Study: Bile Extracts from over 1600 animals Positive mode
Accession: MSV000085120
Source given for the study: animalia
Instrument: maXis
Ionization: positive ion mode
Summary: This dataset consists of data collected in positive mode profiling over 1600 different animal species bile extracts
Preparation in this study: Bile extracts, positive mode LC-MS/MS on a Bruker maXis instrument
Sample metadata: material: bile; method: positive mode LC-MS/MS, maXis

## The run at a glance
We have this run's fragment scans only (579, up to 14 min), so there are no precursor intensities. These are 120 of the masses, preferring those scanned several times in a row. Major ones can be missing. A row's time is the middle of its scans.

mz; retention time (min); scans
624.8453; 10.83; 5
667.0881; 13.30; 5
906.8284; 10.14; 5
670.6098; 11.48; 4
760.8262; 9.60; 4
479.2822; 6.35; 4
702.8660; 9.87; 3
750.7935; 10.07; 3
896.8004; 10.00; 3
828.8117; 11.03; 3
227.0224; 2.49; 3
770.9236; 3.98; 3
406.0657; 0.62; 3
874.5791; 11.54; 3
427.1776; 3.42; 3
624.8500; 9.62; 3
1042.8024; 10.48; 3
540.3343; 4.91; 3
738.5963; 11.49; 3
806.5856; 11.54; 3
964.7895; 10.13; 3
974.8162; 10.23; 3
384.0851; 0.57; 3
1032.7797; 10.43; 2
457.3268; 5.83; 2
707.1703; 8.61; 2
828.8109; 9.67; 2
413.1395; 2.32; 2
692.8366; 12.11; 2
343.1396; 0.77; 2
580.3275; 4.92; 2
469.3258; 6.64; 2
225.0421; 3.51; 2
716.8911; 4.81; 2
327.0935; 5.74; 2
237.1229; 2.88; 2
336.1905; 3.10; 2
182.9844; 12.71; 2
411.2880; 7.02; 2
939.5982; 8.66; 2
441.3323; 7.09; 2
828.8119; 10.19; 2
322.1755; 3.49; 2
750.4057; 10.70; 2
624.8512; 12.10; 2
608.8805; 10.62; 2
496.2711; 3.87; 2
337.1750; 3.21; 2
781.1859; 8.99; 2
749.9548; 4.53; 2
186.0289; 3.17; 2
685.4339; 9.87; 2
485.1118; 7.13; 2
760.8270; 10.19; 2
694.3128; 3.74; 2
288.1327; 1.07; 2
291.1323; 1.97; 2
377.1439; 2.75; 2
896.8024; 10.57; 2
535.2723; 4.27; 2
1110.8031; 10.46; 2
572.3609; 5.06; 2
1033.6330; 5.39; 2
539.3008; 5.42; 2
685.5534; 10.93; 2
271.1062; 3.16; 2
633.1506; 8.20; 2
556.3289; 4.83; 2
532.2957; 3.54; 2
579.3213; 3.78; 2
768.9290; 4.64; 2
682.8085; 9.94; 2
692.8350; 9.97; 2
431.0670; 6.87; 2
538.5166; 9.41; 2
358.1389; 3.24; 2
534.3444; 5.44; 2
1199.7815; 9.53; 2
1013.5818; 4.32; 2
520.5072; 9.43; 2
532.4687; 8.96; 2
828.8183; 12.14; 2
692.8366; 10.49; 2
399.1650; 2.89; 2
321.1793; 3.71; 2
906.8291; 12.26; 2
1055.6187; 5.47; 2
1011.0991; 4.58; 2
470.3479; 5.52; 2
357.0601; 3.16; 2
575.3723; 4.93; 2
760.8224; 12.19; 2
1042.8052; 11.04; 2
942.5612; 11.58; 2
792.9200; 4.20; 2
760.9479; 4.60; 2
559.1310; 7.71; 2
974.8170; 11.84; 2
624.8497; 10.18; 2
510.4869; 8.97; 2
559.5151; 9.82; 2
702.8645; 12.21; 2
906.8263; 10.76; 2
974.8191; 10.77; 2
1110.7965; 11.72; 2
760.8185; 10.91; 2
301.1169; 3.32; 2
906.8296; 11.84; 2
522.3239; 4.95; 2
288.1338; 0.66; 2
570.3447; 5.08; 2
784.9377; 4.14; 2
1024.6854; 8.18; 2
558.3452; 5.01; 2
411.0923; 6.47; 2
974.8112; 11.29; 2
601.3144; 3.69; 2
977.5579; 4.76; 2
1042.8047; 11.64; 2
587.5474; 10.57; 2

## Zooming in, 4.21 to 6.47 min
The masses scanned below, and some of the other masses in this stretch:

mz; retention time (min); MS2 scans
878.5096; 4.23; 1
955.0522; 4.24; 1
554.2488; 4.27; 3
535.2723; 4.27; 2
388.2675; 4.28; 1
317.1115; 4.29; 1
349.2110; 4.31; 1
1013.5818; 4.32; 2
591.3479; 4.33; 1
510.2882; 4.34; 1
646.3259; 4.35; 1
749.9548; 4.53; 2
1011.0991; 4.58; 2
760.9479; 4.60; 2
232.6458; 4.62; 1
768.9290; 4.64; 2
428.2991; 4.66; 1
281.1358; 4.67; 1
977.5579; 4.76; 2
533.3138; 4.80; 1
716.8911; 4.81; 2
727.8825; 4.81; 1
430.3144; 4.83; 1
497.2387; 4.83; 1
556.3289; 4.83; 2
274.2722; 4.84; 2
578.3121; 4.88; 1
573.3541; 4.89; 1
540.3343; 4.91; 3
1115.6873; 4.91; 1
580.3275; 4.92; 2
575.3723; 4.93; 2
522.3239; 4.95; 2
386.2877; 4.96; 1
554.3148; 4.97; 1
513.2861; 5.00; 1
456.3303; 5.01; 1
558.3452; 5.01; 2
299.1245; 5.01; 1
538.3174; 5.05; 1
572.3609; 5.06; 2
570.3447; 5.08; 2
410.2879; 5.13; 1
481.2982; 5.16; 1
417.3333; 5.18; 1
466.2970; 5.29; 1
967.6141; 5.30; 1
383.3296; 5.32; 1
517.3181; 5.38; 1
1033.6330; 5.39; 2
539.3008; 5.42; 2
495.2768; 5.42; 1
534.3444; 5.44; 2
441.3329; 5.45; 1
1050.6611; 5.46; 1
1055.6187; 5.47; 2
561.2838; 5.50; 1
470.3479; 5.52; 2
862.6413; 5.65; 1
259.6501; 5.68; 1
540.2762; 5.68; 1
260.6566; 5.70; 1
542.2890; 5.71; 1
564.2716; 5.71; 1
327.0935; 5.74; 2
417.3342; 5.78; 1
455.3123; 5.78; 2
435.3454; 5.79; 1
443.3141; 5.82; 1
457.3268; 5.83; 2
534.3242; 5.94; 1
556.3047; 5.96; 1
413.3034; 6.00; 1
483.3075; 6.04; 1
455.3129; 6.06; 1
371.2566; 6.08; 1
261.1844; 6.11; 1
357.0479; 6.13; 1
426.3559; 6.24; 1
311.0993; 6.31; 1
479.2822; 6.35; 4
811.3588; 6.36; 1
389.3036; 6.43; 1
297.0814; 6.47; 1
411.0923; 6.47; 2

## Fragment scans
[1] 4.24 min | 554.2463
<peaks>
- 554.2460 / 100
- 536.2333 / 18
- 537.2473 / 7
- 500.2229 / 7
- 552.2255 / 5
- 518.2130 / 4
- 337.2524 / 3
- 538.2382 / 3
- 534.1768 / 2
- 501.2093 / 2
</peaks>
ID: Precursor loses H2O to 536.2333. Tentative formulas, best first: C27H37N3NaO8+ 0.15; C27H35F3N3O6+ 0.11. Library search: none.

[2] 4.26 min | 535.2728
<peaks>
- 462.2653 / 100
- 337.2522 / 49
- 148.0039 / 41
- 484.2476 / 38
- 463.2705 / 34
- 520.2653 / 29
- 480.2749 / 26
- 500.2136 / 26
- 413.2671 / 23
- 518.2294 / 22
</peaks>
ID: Tentative composition C27H44NaO7S+. Another ion of the same compound would help confirm this. (p = 0.50)

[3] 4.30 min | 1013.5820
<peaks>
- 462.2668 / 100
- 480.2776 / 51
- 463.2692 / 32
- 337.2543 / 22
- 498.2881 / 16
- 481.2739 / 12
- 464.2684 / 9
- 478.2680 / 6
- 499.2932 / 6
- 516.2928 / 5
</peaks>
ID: Tentative composition C52H89N2O13S2+. Another ion of the same compound would help confirm this. (p = 0.63)

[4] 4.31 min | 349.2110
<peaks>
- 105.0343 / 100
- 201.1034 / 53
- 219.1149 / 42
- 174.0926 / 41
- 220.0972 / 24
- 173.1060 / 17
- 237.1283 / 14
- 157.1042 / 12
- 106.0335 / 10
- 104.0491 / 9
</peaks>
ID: Tentative composition C19H29N2O4+. (p = 0.54).
Fragment ions: 104.0491 C7H6N+; 105.0343 C7H5O+; 173.1060 C11H13N2+ (C8H16O4 lost); 174.0926 C11H12NO+ (C8H17NO3 lost); 201.1034 C12H13N2O+ (C7H16O3 lost); 219.1149 C17H15+; 220.0972 C12H14NO3+ (C7H15NO lost); 237.1283 C17H17O+

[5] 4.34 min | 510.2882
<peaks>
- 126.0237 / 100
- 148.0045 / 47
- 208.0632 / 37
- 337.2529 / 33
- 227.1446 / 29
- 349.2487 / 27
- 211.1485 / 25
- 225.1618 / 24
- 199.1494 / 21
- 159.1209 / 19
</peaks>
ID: Tentative composition C27H44NO6S+. (p = 0.88).
Fragment ions: 148.0045 C4H6NO3S+; 159.1209 C9H19S+; 208.0632 C7H14NO4S+; 211.1485 C16H19+; 225.1618 C17H21+; 349.2487 C25H33O+

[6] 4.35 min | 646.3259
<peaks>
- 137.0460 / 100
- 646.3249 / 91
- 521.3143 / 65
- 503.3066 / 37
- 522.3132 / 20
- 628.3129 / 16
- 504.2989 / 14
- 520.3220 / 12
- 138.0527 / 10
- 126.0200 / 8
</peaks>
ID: Precursor loses H2O to 628.3129. Tentative formulas, best first: C40H44N3O5+ 0.16. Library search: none.

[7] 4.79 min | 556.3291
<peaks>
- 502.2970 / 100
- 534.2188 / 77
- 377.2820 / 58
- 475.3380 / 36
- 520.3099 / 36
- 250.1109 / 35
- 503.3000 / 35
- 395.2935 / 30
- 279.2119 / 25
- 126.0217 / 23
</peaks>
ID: C29H50NO7S+; most likely C29H49NO7S as [M+H]+. No structure assigned. (p = 0.72). Likely class: Steroids and steroid derivatives.
Structure candidates for C29H49NO7S [M+H]+, most likely first: CC(=CCCC(C)C1CCC2C3C(O)CC4CC(O)CCC4(C)C3CC(O)C12C)C(=O)NCCS(=O)(=O)O (in silico) 0.12; something else 0.88
Fragment ions: 126.0217 C2H8NO3S+; 250.1109 C10H20NO4S+; 377.2820 C27H37O+; 475.3380 C29H47O5+ (H3NO2S lost); 502.2970 C29H44NO4S+ (3 H2O lost); 520.3099 C29H46NO5S+ (2 H2O lost)

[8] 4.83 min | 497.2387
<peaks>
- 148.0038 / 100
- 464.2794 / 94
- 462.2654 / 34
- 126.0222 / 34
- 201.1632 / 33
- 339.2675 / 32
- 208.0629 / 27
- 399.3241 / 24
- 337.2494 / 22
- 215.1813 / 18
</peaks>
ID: No confident formula. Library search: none.

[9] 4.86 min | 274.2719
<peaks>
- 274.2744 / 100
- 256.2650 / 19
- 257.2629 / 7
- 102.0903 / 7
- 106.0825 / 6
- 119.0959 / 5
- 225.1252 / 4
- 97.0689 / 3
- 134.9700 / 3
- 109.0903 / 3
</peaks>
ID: Ion formula C16H36NO2+; adduct and structure open. This scan alone may not settle the call.

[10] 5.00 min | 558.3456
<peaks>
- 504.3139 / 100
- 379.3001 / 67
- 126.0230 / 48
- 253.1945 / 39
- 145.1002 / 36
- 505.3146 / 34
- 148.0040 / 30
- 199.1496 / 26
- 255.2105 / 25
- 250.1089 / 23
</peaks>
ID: C29H52NO7S+; most likely C29H51NO7S as [M+H]+. No structure assigned. (p = 0.89).
Structure candidates for C29H51NO7S [M+H]+, most likely first: CC(CCCC(C)C1CCC2C3C(O)CC4CC(O)CCC4(C)C3CC(O)C12C)C(=O)NCCS(=O)(=O)O 0.44; something else 0.56
Fragment ions: 126.0230 C2H8NO3S+; 145.1002 C11H13+; 253.1945 C19H25+; 255.2105 C19H27+; 504.3139 C29H46NO4S+ (3 H2O lost)

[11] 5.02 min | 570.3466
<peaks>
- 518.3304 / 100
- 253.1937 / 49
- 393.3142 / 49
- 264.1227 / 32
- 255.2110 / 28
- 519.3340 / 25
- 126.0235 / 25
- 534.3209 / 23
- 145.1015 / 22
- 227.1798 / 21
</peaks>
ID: C30H52NO7S+; most likely C30H51NO7S as [M+H]+. No structure assigned. This scan alone may not settle the call. (p = 0.75).
Structure candidates, most likely first: CC(C=CC(C)C1CCC2C3C(O)CC4CC(O)CCC4(C)C3CC(O)C12C)C(C)C(=O)NCCS(=O)(=O)O as [M+H]+ (in silico) 0.09; CC(CCC(C)(O)C(C)C(=O)NCCS(=O)(=O)O)C1CCC2C3C(O)CC4CC(O)CCC4(C)C3CC(O)C12C as [M+H-H2O]+ (in silico) 0.04; something else 0.87
Fragment ions: 145.1015 C11H13+; 227.1798 C17H23+; 253.1937 C19H25+; 255.2110 C19H27+; 264.1227 C14H18NO4+; 534.3209 C30H48NO5S+ (2 H2O lost)

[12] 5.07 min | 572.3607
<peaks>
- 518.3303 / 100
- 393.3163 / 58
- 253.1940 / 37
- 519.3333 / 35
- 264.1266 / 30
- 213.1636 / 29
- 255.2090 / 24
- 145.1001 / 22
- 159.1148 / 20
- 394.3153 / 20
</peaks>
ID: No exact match. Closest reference: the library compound, CC(CCC(O)C(C)C(=O)NCCS(=O)(=O)O)C1CCC2C3C(O)CC4CC(O)CCC4(C)C3CC(O)C12C ([M+H-H2O]+ 556.3303), shifted by +16.0313 (+CH4). Ion formula C30H54NO7S+. The scaffold is a hypothesis.
Fragment ions: 145.1001 C11H13+; 213.1636 C16H21+; 253.1940 C19H25+; 255.2090 C19H27+; 264.1266 C11H22NO4S+; 518.3303 C30H48NO4S+ (3 H2O lost)

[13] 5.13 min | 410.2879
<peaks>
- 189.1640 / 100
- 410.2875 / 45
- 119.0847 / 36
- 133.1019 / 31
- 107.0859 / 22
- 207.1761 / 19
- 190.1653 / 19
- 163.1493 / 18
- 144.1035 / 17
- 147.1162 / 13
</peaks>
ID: Ion formula C23H40NO5+; adduct and structure open. (p = 0.94).
Fragment ions: 107.0859 C8H11+; 119.0847 C9H11+; 133.1019 C10H13+; 147.1162 C11H15+; 163.1493 C12H19+; 189.1640 C14H21+; 410.2875 precursor

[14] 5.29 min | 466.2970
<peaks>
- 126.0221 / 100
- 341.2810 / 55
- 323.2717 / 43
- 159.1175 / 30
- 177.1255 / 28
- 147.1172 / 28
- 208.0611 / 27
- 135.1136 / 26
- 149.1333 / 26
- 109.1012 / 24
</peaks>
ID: Ion formula C26H44NO4S+; adduct and structure open. (p = 1.00).
Fragment ions: 109.1012 C8H13+; 126.0221 C2H8NO3S+; 147.1172 C11H15+; 149.1333 C11H17+; 159.1175 C12H15+; 177.1255 C12H17O+; 208.0611 C10H10NO4+; 323.2717 C24H35+; 341.2810 C24H37O+ (C2H7NO3S lost)

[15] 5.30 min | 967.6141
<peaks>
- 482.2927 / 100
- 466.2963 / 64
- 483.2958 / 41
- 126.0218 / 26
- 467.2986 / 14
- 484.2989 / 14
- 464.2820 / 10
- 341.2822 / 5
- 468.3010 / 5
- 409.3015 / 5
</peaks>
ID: Ion formula C52H91N2O10S2+; adduct and structure open. (p = 0.94). Likely class: Steroids and steroid derivatives.
Fragment ions: 126.0218 C2H8NO3S+

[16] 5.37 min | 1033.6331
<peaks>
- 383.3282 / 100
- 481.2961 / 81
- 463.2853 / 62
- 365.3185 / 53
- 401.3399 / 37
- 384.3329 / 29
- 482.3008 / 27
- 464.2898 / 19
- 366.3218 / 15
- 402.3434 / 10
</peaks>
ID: Tentative composition C54H97O14S2+. (p = 0.57).
Fragment ions: 365.3185 C27H41+; 383.3282 C27H43O+; 401.3399 C27H45O2+

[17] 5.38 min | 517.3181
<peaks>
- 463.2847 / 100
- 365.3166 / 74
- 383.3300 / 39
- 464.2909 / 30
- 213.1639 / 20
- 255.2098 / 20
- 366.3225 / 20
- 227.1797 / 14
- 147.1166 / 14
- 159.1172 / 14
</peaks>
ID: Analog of 5beta-Cholestane-3alpha,7alpha,12alpha,26-tetrol (CC(CO)CCCC(C)C1CCC2C3C(O)CC4CC(O)CCC4(C)C3CC(O)C12C); mass difference +79.9568, +O3S. So [M+H]+ of C27H48O7S. The link is tentative.
Fragment ions: 147.1166 C11H15+; 159.1172 C12H15+; 213.1639 C16H21+; 227.1797 C17H23+; 255.2098 C19H27+; 383.3300 C24H47OS+ (C3H2O6 lost); 463.2847 C27H43O4S+ (3 H2O lost)

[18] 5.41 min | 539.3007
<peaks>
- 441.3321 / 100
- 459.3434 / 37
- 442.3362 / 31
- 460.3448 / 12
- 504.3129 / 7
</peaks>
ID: Elutes with scan 17, and the two masses fit one molecule, C27H48O7S, as [M+H]+ there and [M+Na]+ here. That would make the ion C27H48NaO7S+.
Fragment ions: 441.3321 C27H46NaO3+ (H2O4S lost); 459.3434 C27H48NaO4+ (SO3 lost)

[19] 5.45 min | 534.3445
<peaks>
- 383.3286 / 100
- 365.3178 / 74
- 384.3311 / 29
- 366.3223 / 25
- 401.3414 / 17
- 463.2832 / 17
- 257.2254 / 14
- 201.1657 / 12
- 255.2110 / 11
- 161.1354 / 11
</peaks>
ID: Elutes with scan 17, and the two masses fit one molecule, C27H48O7S, as [M+H]+ there and [M+NH4]+ here. The ion is then C27H52NO7S+.

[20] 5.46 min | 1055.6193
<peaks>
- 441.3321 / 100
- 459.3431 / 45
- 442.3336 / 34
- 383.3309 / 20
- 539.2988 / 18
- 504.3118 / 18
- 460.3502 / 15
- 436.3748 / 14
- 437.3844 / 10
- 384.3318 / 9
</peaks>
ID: C54H96NaO14S2+; most likely C27H48O7S as [2M+Na]+. No structure assigned. Another ion of the same compound would help confirm this. (p = 0.86).
Fragment ions: 437.3844 C28H53OS+

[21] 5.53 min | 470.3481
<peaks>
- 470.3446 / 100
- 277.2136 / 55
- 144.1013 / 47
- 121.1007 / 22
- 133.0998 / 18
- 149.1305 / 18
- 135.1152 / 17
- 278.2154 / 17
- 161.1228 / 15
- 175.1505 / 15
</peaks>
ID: Tentative composition C26H48NO6+. This scan alone may not settle the call. (p = 0.74).
Fragment ions: 121.1007 C9H13+; 133.0998 C10H13+; 135.1152 C10H15+; 144.1013 C7H14NO2+; 277.2136 C18H29O2+ (C8H19NO4 lost); 470.3446 precursor

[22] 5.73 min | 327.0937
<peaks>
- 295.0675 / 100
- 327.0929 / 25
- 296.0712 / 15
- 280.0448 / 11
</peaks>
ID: C15H14F3N2O3+; most likely C15H13F3N2O3 as [M+H]+. No structure assigned. (p = 0.74).
Structure candidates for C15H13F3N2O3 [M+H]+, most likely first: COC(=O)c1cccnc1Nc1ccc(OC)c(C(F)(F)F)c1 0.46; something else 0.54
Fragment ions: 295.0675 C14H10F3N2O2+ (CH4O lost); 327.0929 precursor

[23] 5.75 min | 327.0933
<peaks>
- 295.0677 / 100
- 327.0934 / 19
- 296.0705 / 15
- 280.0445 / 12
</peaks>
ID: C15H14F3N2O3+; most likely C15H13F3N2O3 as [M+H]+. No structure assigned. (p = 0.74).
Structure candidates for C15H13F3N2O3 [M+H]+, most likely first: COC(=O)c1cccnc1Nc1ccc(OC)c(C(F)(F)F)c1 0.46; something else 0.54
Fragment ions: 295.0677 C14H10F3N2O2+ (CH4O lost); 327.0934 precursor

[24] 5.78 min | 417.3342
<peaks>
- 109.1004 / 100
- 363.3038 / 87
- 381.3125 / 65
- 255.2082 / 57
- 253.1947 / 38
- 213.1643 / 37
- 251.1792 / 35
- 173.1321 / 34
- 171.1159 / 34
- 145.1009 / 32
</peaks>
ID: Ion formula C27H45O3+; adduct and structure open. (p = 1.00).
Fragment ions: 109.1004 C8H13+; 145.1009 C11H13+; 171.1159 C13H15+; 173.1321 C13H17+; 213.1643 C16H21+; 255.2082 C19H27+ (C8H18O3 lost); 363.3038 C27H39+ (3 H2O lost); 381.3125 C27H41O+ (2 H2O lost)

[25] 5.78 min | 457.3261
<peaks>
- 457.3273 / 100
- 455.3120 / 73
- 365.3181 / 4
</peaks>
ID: Ion formula C27H46NaO4+; adduct and structure open. Another ion of the same compound would help confirm this.

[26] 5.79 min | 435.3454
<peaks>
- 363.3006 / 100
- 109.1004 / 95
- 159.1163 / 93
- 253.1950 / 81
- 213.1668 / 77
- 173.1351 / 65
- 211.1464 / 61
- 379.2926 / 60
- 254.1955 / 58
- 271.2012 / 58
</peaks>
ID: Ion formula C27H47O4+; adduct and structure open. Much of the strong signal is not assigned to this ion.

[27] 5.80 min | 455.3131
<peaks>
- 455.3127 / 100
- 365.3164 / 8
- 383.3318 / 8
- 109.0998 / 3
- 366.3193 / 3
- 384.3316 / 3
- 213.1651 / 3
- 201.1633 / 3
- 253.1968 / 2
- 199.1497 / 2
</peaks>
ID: No confident formula. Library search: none.

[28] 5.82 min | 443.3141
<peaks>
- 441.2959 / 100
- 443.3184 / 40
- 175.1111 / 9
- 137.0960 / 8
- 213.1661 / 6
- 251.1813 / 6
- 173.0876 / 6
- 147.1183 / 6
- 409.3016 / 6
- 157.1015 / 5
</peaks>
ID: Tentative composition C28H43O4+. This scan alone may not settle the call.

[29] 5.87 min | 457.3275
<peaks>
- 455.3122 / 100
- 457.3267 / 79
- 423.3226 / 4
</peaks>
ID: Ion formula C27H46NaO4+; adduct and structure open. Another ion of the same compound would help confirm this.

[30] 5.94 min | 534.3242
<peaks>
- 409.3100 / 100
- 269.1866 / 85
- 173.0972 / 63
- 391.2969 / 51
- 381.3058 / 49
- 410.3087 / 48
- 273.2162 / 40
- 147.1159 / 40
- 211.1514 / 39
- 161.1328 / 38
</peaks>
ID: By mass alone: 161.1328 C12H17+. No confident formula. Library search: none.

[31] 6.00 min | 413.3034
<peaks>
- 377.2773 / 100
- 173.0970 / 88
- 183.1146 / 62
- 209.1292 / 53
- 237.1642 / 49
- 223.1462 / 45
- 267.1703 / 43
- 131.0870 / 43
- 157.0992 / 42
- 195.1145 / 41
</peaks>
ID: Ion formula C27H41O3+; adduct and structure open. This scan alone may not settle the call.

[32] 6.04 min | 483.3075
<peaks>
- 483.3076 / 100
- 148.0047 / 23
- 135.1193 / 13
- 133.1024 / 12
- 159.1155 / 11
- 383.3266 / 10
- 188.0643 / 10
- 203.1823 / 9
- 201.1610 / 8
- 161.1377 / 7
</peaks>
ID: Tentative composition C28H44NaO5+. Another ion of the same compound would help confirm this.

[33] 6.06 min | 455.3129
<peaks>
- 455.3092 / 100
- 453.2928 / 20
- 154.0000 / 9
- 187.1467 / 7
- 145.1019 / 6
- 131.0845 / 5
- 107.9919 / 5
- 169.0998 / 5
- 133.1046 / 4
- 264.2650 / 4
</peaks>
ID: Ion formula C27H44NaO4+; adduct and structure open. Another ion of the same compound would help confirm this.

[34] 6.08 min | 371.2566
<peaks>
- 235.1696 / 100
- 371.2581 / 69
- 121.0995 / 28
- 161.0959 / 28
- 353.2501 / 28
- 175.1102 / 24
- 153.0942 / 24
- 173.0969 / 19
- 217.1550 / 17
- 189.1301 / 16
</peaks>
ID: [M+H]+ of C24H34O3, probably 3-oxochola-4,6-dien-24-oate, CC(CCC(=O)O)C1CCC2C3C=CC4=CC(=O)CCC4(C)C3CCC12C. (p = 0.79).
Structure candidates for C24H34O3 [M+H]+, most likely first: 3-oxochola-4,6-dien-24-oate, CC(CCC(=O)O)C1CCC2C3C=CC4=CC(=O)CCC4(C)C3CCC12C 0.79; C=CCC1CC2=CC(=O)CCC2(C)C2CCC3(C)C(CC(=O)O)CCC3C12 0.03; something else 0.18
Fragment ions: 121.0995 C9H13+; 161.0959 C11H13O+; 173.0969 C12H13O+ (C12H22O2 lost); 175.1102 C12H15O+ (C12H20O2 lost); 235.1696 C15H23O2+ (C9H12O lost); 353.2501 C24H33O2+ (H2O lost); 371.2581 precursor

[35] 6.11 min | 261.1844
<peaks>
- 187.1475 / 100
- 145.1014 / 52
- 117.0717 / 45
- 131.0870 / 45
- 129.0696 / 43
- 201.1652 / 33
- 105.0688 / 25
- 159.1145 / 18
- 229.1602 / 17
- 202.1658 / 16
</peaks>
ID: Tentative composition C17H25O2+. (p = 0.80).
Fragment ions: 105.0688 C8H9+ (C9H16O2 lost); 129.0696 C10H9+ (C7H16O2 lost); 145.1014 C11H13+ (C6H12O2 lost); 187.1475 C14H19+ (C3H6O2 lost); 201.1652 C15H21+ (C2H4O2 lost); 229.1602 C16H21O+ (CH4O lost)

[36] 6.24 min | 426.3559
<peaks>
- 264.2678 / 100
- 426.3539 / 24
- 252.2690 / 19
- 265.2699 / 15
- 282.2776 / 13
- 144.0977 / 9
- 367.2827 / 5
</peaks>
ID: Tentative composition C25H48NO4+. (p = 0.76).
Fragment ions: 252.2690 C17H34N+ (C8H14O4 lost); 264.2678 C18H34N+ (C7H14O4 lost); 282.2776 C18H36NO+ (C7H12O3 lost); 367.2827 C22H39O4+ (C3H9N lost); 426.3539 precursor

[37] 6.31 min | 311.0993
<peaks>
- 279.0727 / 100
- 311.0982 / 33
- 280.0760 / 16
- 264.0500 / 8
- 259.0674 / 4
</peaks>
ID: [M+H]+ of C15H13F3N2O2; best candidate, uncertain: COC(=O)c1cccnc1Nc1cccc(C(F)(F)F)c1C. (p = 0.54).
Structure candidates for C15H13F3N2O2 [M+H]+, most likely first: COC(=O)c1cccnc1Nc1cccc(C(F)(F)F)c1C 0.54; something else 0.46
Fragment ions: 279.0727 C14H10F3N2O+ (CH4O lost); 311.0982 precursor

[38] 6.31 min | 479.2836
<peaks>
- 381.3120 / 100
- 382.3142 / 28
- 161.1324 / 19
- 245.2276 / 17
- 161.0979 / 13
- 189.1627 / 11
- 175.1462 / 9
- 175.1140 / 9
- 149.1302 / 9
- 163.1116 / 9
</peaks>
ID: By mass alone: 161.1324 C12H17+. No confident formula. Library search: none.

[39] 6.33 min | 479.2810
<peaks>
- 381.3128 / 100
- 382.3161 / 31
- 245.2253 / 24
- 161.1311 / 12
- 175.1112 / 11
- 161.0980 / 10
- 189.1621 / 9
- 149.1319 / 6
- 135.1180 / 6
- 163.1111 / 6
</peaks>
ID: By mass alone: 135.1180 C10H15+. No confident formula. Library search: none.

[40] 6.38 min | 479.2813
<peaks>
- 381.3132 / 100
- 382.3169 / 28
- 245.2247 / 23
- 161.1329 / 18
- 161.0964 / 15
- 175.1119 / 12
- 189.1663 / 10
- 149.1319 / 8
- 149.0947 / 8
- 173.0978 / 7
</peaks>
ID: By mass alone: 161.1329 C12H17+. No confident formula. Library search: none.

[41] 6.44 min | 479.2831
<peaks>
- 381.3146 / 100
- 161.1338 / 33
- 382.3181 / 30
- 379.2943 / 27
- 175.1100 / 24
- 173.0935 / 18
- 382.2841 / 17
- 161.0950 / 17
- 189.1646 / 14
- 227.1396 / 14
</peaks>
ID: No confident formula. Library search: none.

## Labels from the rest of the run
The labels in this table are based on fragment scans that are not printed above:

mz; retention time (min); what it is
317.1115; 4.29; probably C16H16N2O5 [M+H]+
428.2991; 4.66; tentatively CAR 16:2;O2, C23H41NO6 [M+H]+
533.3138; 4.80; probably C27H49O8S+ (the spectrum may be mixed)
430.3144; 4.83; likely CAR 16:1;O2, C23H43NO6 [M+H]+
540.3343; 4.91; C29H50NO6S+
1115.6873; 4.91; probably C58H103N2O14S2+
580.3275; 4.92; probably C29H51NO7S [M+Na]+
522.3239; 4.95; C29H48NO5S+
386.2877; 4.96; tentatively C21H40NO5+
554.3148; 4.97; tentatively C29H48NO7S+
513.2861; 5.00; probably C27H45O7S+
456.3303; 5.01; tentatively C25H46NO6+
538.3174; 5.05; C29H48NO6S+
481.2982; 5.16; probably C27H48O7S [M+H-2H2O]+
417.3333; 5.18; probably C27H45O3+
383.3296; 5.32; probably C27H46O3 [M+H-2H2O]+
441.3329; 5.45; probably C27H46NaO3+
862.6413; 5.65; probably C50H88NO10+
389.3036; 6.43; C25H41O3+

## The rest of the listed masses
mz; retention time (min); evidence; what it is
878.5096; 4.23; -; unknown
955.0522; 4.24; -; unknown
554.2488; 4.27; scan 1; unknown
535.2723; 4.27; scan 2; tentatively C27H44NaO7S+
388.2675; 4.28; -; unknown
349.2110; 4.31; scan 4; tentatively C19H29N2O4+
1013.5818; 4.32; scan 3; tentatively C52H89N2O13S2+
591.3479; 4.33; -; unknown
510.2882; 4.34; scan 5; tentatively C27H44NO6S+
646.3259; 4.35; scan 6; unknown
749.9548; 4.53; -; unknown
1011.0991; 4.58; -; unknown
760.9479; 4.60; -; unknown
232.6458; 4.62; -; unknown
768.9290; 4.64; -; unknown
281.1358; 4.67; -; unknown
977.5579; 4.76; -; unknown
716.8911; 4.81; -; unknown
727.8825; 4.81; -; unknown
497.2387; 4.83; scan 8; unknown
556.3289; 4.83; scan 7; probably C29H49NO7S [M+H]+
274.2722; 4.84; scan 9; probably C16H36NO2+
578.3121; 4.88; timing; probably [M+Na]+ of the molecule that gives 556.3289 (C29H49NO7S)
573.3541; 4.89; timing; probably [M+NH4]+ of the molecule that gives 556.3289 (C29H49NO7S)
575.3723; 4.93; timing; probably [M+NH4]+ of the molecule that gives 558.3452 (C29H51NO7S)
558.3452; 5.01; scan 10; probably C29H51NO7S [M+H]+
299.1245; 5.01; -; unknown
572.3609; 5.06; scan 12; C30H54NO7S+
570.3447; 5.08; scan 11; probably C30H51NO7S [M+H]+
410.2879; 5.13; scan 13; C23H40NO5+
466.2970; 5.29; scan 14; C26H44NO4S+
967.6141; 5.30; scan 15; C52H91N2O10S2+
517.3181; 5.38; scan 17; probably C27H48O7S [M+H]+
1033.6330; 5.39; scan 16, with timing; probably [2M+H]+ of the molecule that gives 517.3181 (C27H48O7S)
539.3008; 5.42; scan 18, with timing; probably [M+Na]+ of the molecule that gives 517.3181 (C27H48O7S)
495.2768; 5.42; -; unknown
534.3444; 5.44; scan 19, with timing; probably [M+NH4]+ of the molecule that gives 517.3181 (C27H48O7S)
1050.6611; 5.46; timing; probably [2M+NH4]+ of the molecule that gives 1055.6187 (C27H48O7S)
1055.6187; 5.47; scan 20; probably C27H48O7S [2M+Na]+
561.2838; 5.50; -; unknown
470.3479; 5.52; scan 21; tentatively C26H48NO6+
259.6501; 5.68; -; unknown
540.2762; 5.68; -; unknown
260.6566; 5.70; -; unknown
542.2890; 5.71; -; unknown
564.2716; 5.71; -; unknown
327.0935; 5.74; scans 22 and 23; probably C15H13F3N2O3 [M+H]+
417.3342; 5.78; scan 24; C27H45O3+
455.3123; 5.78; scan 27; unknown
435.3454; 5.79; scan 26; probably C27H47O4+ (the spectrum may be mixed)
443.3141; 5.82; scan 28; tentatively C28H43O4+
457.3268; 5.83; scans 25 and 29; probably C27H46NaO4+
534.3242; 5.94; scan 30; unknown
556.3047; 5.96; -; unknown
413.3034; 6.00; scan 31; probably C27H41O3+
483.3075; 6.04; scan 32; tentatively C28H44NaO5+
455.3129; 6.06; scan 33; probably C27H44NaO4+
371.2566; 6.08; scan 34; likely 3-oxochola-4,6-dien-24-oate, C24H34O3 [M+H]+
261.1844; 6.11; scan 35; tentatively C17H25O2+
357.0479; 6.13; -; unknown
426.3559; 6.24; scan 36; tentatively C25H48NO4+
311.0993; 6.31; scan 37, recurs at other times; tentatively COC(=O)c1cccnc1Nc1cccc(C(F)(F)F)c1C, C15H13F3N2O2 [M+H]+ (perhaps background, or a peak's tail)
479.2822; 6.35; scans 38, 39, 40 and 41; unknown
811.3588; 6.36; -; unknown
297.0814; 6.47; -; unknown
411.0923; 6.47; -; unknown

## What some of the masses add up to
- At 4.83 min, 3 masses probably come from one molecule, C29H49NO7S: 556.3289 [M+H]+, 578.3121 [M+Na]+ and 573.3541 [M+NH4]+.
- At 5.01 min, 2 masses probably come from one molecule, C29H51NO7S: 558.3452 [M+H]+ and 575.3723 [M+NH4]+.
- At 5.38 min, 4 masses probably come from one molecule, C27H48O7S: 517.3181 [M+H]+, 539.3008 [M+Na]+, 534.3444 [M+NH4]+ and 1033.6330 [2M+H]+.
- At 5.47 min, 2 masses probably come from one molecule, C27H48O7S: 1055.6187 [2M+Na]+ and 1050.6611 [2M+NH4]+.